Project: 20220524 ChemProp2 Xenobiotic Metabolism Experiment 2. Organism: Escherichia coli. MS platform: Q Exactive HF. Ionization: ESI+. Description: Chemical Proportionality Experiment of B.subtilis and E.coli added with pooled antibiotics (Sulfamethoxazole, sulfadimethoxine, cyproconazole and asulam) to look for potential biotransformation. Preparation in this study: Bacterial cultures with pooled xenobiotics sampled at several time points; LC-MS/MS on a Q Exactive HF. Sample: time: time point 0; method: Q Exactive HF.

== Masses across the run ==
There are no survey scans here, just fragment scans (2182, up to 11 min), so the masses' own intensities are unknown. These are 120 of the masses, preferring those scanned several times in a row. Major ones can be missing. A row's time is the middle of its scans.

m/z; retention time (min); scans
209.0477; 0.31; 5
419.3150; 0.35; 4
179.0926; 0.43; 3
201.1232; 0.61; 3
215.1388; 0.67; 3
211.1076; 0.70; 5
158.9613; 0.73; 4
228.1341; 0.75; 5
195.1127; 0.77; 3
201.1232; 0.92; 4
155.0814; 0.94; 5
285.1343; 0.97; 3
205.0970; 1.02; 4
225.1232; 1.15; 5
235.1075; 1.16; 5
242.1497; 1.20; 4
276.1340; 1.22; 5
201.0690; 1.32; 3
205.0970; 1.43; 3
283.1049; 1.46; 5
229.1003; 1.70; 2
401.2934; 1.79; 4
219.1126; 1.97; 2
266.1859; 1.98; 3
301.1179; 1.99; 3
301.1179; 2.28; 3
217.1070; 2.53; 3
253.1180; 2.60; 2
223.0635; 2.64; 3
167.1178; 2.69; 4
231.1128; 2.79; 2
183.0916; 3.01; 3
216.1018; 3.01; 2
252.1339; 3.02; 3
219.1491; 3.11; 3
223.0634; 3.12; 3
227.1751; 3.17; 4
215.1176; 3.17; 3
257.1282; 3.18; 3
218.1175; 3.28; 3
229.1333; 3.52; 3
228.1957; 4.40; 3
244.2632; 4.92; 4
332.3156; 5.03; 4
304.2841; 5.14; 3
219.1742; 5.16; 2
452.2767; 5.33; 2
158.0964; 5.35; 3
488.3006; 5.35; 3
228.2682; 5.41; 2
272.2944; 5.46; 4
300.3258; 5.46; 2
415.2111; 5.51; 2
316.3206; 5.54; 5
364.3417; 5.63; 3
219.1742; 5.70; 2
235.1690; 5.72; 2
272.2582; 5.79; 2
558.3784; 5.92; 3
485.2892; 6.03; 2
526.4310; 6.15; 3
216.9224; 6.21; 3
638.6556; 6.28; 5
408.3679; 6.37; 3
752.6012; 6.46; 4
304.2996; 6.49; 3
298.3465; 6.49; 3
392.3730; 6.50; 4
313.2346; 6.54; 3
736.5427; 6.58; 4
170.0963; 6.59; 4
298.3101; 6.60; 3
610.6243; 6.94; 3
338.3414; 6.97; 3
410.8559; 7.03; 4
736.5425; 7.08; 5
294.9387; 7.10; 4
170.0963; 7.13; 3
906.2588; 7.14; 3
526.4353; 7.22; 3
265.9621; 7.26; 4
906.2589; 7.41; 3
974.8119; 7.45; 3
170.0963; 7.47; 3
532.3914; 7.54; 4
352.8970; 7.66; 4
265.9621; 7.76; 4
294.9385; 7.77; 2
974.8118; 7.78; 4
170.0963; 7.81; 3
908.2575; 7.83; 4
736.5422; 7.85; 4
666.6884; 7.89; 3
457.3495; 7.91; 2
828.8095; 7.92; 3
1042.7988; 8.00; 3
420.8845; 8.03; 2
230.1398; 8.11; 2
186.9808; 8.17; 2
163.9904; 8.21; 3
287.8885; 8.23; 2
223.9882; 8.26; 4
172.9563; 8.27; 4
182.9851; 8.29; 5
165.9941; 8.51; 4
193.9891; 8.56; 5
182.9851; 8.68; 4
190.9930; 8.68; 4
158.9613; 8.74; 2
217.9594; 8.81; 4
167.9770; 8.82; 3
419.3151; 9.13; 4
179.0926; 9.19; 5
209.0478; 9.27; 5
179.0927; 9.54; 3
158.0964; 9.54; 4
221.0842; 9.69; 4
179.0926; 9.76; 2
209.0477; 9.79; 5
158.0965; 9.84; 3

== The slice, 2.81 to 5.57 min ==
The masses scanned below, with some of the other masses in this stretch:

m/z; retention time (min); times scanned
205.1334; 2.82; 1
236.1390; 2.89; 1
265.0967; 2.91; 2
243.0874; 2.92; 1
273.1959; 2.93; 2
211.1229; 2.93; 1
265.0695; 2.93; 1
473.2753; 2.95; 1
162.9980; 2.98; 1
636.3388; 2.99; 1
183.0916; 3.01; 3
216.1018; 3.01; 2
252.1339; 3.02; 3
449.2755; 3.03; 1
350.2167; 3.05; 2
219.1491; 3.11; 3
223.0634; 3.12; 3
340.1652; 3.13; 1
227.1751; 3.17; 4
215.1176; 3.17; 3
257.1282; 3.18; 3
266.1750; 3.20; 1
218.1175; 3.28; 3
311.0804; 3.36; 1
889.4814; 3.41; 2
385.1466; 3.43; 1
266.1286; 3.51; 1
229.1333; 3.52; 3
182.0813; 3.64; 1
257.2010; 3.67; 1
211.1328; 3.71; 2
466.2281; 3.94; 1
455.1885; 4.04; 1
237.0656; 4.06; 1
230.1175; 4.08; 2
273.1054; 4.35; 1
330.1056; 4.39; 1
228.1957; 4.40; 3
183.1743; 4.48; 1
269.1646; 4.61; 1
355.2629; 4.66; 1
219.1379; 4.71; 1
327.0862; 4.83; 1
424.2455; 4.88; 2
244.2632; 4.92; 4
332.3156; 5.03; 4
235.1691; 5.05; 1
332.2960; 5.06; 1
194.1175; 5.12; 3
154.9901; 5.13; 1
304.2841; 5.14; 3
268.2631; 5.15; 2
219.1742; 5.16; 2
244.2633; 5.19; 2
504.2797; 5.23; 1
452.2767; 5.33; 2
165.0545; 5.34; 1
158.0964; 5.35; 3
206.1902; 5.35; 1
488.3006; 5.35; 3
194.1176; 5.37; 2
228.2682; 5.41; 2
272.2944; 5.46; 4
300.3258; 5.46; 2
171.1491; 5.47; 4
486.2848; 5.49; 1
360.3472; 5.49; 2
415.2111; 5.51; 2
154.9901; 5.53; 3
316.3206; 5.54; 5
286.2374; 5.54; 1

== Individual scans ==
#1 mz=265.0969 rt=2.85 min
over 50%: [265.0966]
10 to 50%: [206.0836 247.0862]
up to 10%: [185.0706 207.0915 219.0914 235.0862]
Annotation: Likely Perlolyrine, OCc1ccc(-c2nccc3c2[nH]c2ccccc23)o1 (C16H12N2O2, [M+H]+).
Peak assignments:
- 185.0706: C11H9N2O+ (C5H4O lost)
- 206.0836: C14H10N2+•
- 207.0915: C14H11N2+ (C2H2O2 lost)
- 219.0914: C15H11N2+ (CH2O2 lost)
- 235.0862: C15H11N2O+ (CH2O lost)
- 247.0862: C16H11N2O+ (H2O lost)
- 265.0966: C16H13N2O2+ precursor
Chance of each structure for C16H12N2O2 [M+H]+:
- Perlolyrine, OCc1ccc(-c2nccc3c2[nH]c2ccccc23)o1 0.74
- not listed 0.26

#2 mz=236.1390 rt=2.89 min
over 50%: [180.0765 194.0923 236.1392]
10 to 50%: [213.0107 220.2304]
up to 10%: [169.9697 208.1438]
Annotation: Ion formula probably C12H18N3O2+.
Peak assignments:
- 180.0765: C8H10N3O2+ (C4H8 lost)
- 194.0923: C9H12N3O2+ (C3H6 lost)
- 208.1438: C11H18N3O+ (CO lost)
- 236.1392: C12H18N3O2+ precursor

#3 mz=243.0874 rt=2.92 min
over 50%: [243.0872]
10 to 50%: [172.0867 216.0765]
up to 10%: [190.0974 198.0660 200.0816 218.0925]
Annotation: [M+H]+ of lumichrome (C12H10N4O2); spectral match. Cc1cc2nc3[nH]c(=O)[nH]c(=O)c3nc2cc1C A positional isomer or stereoisomer could give the same spectrum.
Peak assignments:
- 172.0867: C10H10N3+ (C2HNO2 lost)
- 198.0660: C11H8N3O+ (CH3NO lost)
- 200.0816: C11H10N3O+ (HNCO lost)
- 216.0765: C11H10N3O2+ (HCN lost)
- 243.0872: C12H11N4O2+ precursor

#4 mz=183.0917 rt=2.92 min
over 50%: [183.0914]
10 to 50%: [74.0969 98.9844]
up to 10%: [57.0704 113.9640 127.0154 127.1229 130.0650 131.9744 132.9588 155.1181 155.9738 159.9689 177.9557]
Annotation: Ion formula probably C12H11N2+. This ion alone may not settle the call.

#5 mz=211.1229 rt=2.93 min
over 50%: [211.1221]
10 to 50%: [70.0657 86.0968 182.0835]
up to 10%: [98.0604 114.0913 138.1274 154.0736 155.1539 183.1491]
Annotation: Likely formula C14H14N2 ([M+H]+, ion C14H15N2+).

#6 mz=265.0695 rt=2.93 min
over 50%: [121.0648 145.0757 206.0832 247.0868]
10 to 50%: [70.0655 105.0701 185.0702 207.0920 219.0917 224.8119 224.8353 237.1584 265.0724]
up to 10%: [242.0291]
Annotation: Comes out with scan 3, and the two masses fit one molecule, C12H10N4O2, as [M+H]+ there and [M+Na]+ here. So this ion is probably C12H10N4NaO2+.

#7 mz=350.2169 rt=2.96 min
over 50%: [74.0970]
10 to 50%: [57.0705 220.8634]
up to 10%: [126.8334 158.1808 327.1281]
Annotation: Small ions: 74.0970 C4H12N+. Formula candidates: C16H32NO7+ 0.15.

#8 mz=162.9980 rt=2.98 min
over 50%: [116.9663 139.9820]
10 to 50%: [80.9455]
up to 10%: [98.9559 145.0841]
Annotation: Likely inorganic or metal-containing ion.

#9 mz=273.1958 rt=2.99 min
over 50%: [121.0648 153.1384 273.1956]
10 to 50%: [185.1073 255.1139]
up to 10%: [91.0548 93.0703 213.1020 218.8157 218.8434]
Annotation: Ion formula probably C17H25N2O+.
Peak assignments:
- 91.0548: C7H7+
- 93.0703: C7H9+
- 121.0648: C8H9O+
- 153.1384: C9H17N2+
- 185.1073: C12H13N2+ (C5H12O lost)
- 273.1956: C17H25N2O+ precursor

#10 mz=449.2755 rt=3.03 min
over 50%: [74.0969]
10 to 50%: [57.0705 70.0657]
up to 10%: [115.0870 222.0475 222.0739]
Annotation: Small ions: 115.0870 C5H11N2O+, 74.0969 C4H12N+.

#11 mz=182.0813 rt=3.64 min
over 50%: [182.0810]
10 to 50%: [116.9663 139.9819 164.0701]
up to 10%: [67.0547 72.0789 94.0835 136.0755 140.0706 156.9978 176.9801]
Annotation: Ion formula probably C9H12NO3+.
Peak assignments:
- 67.0547: C5H7+
- 136.0755: C8H10NO+ (CH2O2 lost)
- 140.0706: C7H10NO2+ (C2H2O lost)
- 164.0701: C9H10NO2+ (H2O lost)
- 182.0810: C9H12NO3+ precursor
Chance of each structure for C9H11NO3 [M+H]+:
- 1-(2-amino-6-hydroxy-4-methoxyphenyl)ethanone, COc1cc(N)c(C(C)=O)c(O)c1 0.06
- CC(=O)c1c(CO)cnc(C)c1O 0.06
- 3-acetyl-4-hydroxy-1,6-dimethylpyridin-2-one, CC(=O)c1c(O)cc(C)n(C)c1=O 0.05
- not listed 0.83

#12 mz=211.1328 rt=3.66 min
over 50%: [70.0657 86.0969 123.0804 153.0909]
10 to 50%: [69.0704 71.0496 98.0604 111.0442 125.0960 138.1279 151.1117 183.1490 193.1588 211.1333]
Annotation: Neutral losses: C2H4O2 to 151.1117. Small ions: 151.1117 C10H15O+, 138.1279 C9H16N+, 125.0960 C8H13O+, 123.0804 C8H11O+, 111.0442 C6H7O2+, 86.0969 C5H12N+, 71.0496 C4H7O+, 69.0704 C5H9+. Possible markers: 86.0969 (leucine or isoleucine immonium).

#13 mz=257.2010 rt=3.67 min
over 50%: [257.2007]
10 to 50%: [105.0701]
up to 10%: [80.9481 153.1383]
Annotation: Likely formula C17H24N2 ([M+H]+, ion C17H25N2+).
Peak assignments:
- 105.0701: C8H9+
- 153.1383: C9H17N2+
- 257.2007: C17H25N2+ precursor

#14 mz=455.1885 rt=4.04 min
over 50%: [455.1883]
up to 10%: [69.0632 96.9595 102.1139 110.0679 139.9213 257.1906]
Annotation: The ion is C20H32NaO10+. This ion alone may not settle the call.

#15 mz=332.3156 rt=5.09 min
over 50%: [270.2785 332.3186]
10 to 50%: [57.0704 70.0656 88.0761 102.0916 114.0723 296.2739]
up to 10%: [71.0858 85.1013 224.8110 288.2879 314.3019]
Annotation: Small ions: 102.0916 C5H12NO+, 88.0761 C4H10NO+, 85.1013 C6H13+, 71.0858 C5H11+, 70.0656 C4H8N+, 57.0704 C4H9+. Possible markers: 70.0656 (proline immonium).

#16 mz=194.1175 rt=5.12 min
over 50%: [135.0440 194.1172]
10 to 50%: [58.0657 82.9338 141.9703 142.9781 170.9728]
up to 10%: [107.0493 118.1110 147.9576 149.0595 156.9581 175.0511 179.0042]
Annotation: The ion is C11H16NO2+. A better scan would help confirm this.
Peak assignments:
- 58.0657: C3H8N+
- 107.0493: C7H7O+ (C4H9NO lost)
- 135.0440: C8H7O2+ (C3H9N lost)
- 149.0595: C9H9O2+ (C2H7N lost)
- 194.1172: C11H16NO2+ precursor

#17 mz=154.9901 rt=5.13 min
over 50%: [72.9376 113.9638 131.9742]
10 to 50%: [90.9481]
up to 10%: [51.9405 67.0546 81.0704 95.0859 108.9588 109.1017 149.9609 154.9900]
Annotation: Likely inorganic or metal-containing ion.

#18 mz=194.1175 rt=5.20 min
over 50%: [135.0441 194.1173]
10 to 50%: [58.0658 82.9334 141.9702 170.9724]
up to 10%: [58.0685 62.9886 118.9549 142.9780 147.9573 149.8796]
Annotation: The ion is C11H16NO2+. A better scan would help confirm this.
Peak assignments:
- 58.0658: C3H8N+
- 135.0441: C8H7O2+ (C3H9N lost)
- 194.1173: C11H16NO2+ precursor

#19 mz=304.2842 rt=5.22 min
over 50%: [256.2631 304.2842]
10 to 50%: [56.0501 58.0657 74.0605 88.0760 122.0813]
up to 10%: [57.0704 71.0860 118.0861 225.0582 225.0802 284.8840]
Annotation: Tentatively N,N-bis(2-hydroxyethyl)tridecan-1-amine oxide, CCCCCCCCCCCCC[N+]([O-])(CCO)CCO or a related isomer (C17H37NO3, [M+H]+).
Peak assignments:
- 56.0501: C3H6N+
- 57.0704: C4H9+
- 58.0657: C3H8N+
- 71.0860: C5H11+
- 74.0605: C3H8NO+
- 88.0760: C4H10NO+
- 118.0861: C5H12NO2+
- 122.0813: C4H12NO3+
- 256.2631: C16H34NO+ (CH4O2 lost)
- 304.2842: C17H38NO3+ precursor

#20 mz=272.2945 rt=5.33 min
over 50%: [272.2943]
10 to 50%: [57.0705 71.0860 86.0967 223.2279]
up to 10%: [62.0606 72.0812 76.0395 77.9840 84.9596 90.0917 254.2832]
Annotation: The ion is C17H38NO+.
Peak assignments:
- 57.0705: C4H9+
- 62.0606: C2H8NO+
- 71.0860: C5H11+
- 72.0812: C4H10N+
- 86.0967: C5H12N+
- 90.0917: C4H12NO+
- 272.2943: C17H38NO+ precursor
Chance of each structure for C17H37NO [M+H]+:
- CCCCCCCCCCCCCN(O)CCCC 0.11
- N-butyl-N-(11-methyldodecyl)hydroxylamine, CCCCN(O)CCCCCCCCCCC(C)C 0.05
- N-hexadecyl-N-methylhydroxylamine, CCCCCCCCCCCCCCCCN(C)O 0.04
- not listed 0.80

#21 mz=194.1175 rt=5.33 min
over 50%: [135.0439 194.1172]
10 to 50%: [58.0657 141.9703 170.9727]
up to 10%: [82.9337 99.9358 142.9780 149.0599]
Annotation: The ion is C11H16NO2+. A better scan would help confirm this.
Peak assignments:
- 58.0657: C3H8N+
- 135.0439: C8H7O2+ (C3H9N lost)
- 149.0599: C9H9O2+ (C2H7N lost)
- 194.1172: C11H16NO2+ precursor

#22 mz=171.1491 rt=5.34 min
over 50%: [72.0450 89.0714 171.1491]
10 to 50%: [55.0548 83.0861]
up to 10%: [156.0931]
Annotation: Likely formula C9H18N2O ([M+H]+, ion C9H19N2O+).
Peak assignments:
- 55.0548: C4H7+
- 72.0450: C3H6NO+ (C6H13N lost)
- 83.0861: C6H11+ (C3H8N2O lost)
- 89.0714: C3H9N2O+ (C6H10 lost)
- 171.1491: C9H19N2O+ precursor
Chance of each structure for C9H18N2O [M+H]+:
- 3-Cyclohexyl-1,1-dimethylurea, CN(C)C(=O)NC1CCCCC1 0.28
- not listed 0.72

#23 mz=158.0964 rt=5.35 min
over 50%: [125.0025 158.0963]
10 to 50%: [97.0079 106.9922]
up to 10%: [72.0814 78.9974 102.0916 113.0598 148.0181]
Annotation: Unassigned.

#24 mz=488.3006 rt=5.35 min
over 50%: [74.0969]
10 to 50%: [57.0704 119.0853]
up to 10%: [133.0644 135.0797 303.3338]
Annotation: Ion formula probably C28H42NO6+. A better scan would help confirm this.
Peak assignments:
- 57.0704: C4H9+
- 74.0969: C4H12N+
- 119.0853: C9H11+
- 133.0644: C9H9O+
- 135.0797: C9H11O+

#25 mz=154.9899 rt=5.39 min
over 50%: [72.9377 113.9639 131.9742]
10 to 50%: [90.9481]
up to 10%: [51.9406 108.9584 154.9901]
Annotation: Likely inorganic or metal-containing ion.

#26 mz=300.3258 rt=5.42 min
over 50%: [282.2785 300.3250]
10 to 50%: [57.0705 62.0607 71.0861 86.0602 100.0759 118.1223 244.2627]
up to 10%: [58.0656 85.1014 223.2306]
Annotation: Likely formula C19H41NO ([M+H]+, ion C19H42NO+).

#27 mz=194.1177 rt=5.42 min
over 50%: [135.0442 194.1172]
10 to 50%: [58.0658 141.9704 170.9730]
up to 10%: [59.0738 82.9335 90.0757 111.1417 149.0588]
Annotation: Likely formula C11H15NO2 ([M+H]+, ion C11H16NO2+). A better scan would help confirm this.
Peak assignments:
- 58.0658: C3H8N+
- 135.0442: C8H7O2+ (C3H9N lost)
- 149.0588: C9H9O2+ (C2H7N lost)
- 194.1172: C11H16NO2+ precursor
Chance of each structure for C11H15NO2 [M+H]+:
- 1,3-Benzodioxolylbutanamine, CCC(N)Cc1ccc2c(c1)OCO2 0.09
- CNC(C)Cc1cccc(C(=O)O)c1 (in silico) 0.07
- 3-[[ethyl(methyl)amino]methyl]benzoic acid, CCN(C)Cc1cccc(C(=O)O)c1 0.03
- not listed 0.81

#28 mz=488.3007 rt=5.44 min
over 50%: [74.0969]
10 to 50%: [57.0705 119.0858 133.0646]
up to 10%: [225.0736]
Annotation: Ion formula probably C28H42NO6+. A better scan would help confirm this.
Peak assignments:
- 57.0705: C4H9+
- 74.0969: C4H12N+
- 119.0858: C9H11+
- 133.0646: C9H9O+

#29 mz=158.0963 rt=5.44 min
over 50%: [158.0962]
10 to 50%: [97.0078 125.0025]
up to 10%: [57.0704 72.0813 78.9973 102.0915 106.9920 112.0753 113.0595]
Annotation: Ion formula probably C11H12N+. Possibly formed in the source.

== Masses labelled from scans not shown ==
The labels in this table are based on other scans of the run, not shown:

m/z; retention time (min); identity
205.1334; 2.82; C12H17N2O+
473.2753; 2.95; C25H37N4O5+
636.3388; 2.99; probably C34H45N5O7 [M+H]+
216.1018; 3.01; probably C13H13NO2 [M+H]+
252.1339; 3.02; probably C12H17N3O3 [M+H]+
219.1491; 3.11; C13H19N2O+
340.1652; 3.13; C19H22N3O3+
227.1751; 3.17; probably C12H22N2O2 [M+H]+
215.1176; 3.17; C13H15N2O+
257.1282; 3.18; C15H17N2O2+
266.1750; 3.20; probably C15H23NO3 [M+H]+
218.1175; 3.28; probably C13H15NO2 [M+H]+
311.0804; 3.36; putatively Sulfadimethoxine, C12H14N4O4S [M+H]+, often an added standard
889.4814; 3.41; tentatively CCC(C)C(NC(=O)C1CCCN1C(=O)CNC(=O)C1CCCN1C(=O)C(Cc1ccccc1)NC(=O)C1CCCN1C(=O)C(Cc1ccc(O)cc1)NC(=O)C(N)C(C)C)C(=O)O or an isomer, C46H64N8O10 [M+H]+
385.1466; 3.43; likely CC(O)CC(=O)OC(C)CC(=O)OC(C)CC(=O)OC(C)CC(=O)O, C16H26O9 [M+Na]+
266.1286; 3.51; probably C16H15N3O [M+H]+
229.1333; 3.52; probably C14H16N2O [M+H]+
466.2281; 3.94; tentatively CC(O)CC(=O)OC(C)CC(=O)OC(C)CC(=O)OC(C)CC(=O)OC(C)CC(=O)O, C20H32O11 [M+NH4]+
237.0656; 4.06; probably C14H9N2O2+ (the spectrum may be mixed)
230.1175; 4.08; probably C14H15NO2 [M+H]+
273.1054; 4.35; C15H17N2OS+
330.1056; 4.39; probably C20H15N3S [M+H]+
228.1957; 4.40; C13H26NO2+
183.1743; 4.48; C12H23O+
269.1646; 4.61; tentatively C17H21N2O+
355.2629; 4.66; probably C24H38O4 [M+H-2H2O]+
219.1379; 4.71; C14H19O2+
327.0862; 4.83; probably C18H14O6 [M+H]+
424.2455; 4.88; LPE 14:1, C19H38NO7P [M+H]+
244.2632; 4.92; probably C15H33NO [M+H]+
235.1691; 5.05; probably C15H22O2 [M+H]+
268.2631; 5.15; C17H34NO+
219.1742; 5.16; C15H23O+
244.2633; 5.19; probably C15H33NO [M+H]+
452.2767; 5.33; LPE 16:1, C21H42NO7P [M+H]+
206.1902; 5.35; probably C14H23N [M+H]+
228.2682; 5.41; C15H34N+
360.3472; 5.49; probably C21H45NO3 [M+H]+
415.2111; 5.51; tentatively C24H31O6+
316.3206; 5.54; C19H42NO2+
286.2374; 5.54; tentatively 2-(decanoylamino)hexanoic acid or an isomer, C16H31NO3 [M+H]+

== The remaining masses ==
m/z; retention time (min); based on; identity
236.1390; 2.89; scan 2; tentatively C12H18N3O2+
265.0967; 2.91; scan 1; likely Perlolyrine, C16H12N2O2 [M+H]+
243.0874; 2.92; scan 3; putatively lumichrome, C12H10N4O2 [M+H]+
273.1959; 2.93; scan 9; tentatively C17H25N2O+
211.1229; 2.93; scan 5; probably C14H14N2 [M+H]+
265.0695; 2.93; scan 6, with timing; probably [M+Na]+ of the molecule that gives 243.0874 (putatively lumichrome)
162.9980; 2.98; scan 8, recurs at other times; probably an inorganic or metal-containing ion (perhaps background, or a peak's tail)
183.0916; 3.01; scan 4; tentatively C12H11N2+
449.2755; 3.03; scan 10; unassigned
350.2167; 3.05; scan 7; unassigned
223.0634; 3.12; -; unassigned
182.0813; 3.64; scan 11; tentatively C9H12NO3+
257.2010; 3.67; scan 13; probably C17H24N2 [M+H]+
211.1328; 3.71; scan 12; unassigned
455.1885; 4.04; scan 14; probably C20H32NaO10+
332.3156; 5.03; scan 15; unassigned
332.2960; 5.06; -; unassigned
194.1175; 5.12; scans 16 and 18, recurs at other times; probably C11H16NO2+ (perhaps background, or a peak's tail)
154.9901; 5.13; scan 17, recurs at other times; probably an inorganic or metal-containing ion (perhaps background, or a peak's tail)
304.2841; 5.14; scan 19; tentatively N,N-bis(2-hydroxyethyl)tridecan-1-amine oxide or an isomer, C17H37NO3 [M+H]+, usually a lab contaminant
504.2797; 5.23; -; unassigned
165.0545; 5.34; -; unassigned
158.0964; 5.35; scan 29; tentatively C11H12N+
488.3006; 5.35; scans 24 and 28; tentatively C28H42NO6+
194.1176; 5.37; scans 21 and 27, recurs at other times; probably C11H15NO2 [M+H]+ (perhaps background, or a peak's tail)
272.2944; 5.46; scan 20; C17H38NO+
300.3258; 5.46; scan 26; probably C19H41NO [M+H]+
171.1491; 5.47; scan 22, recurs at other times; probably C9H18N2O [M+H]+ (perhaps background, or a peak's tail)
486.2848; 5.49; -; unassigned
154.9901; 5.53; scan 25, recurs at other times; probably an inorganic or metal-containing ion (perhaps background, or a peak's tail)

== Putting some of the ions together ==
- At 2.92 min, 2 masses probably come from one molecule, putatively lumichrome (C12H10N4O2): 243.0874 [M+H]+ and 265.0695 [M+Na]+.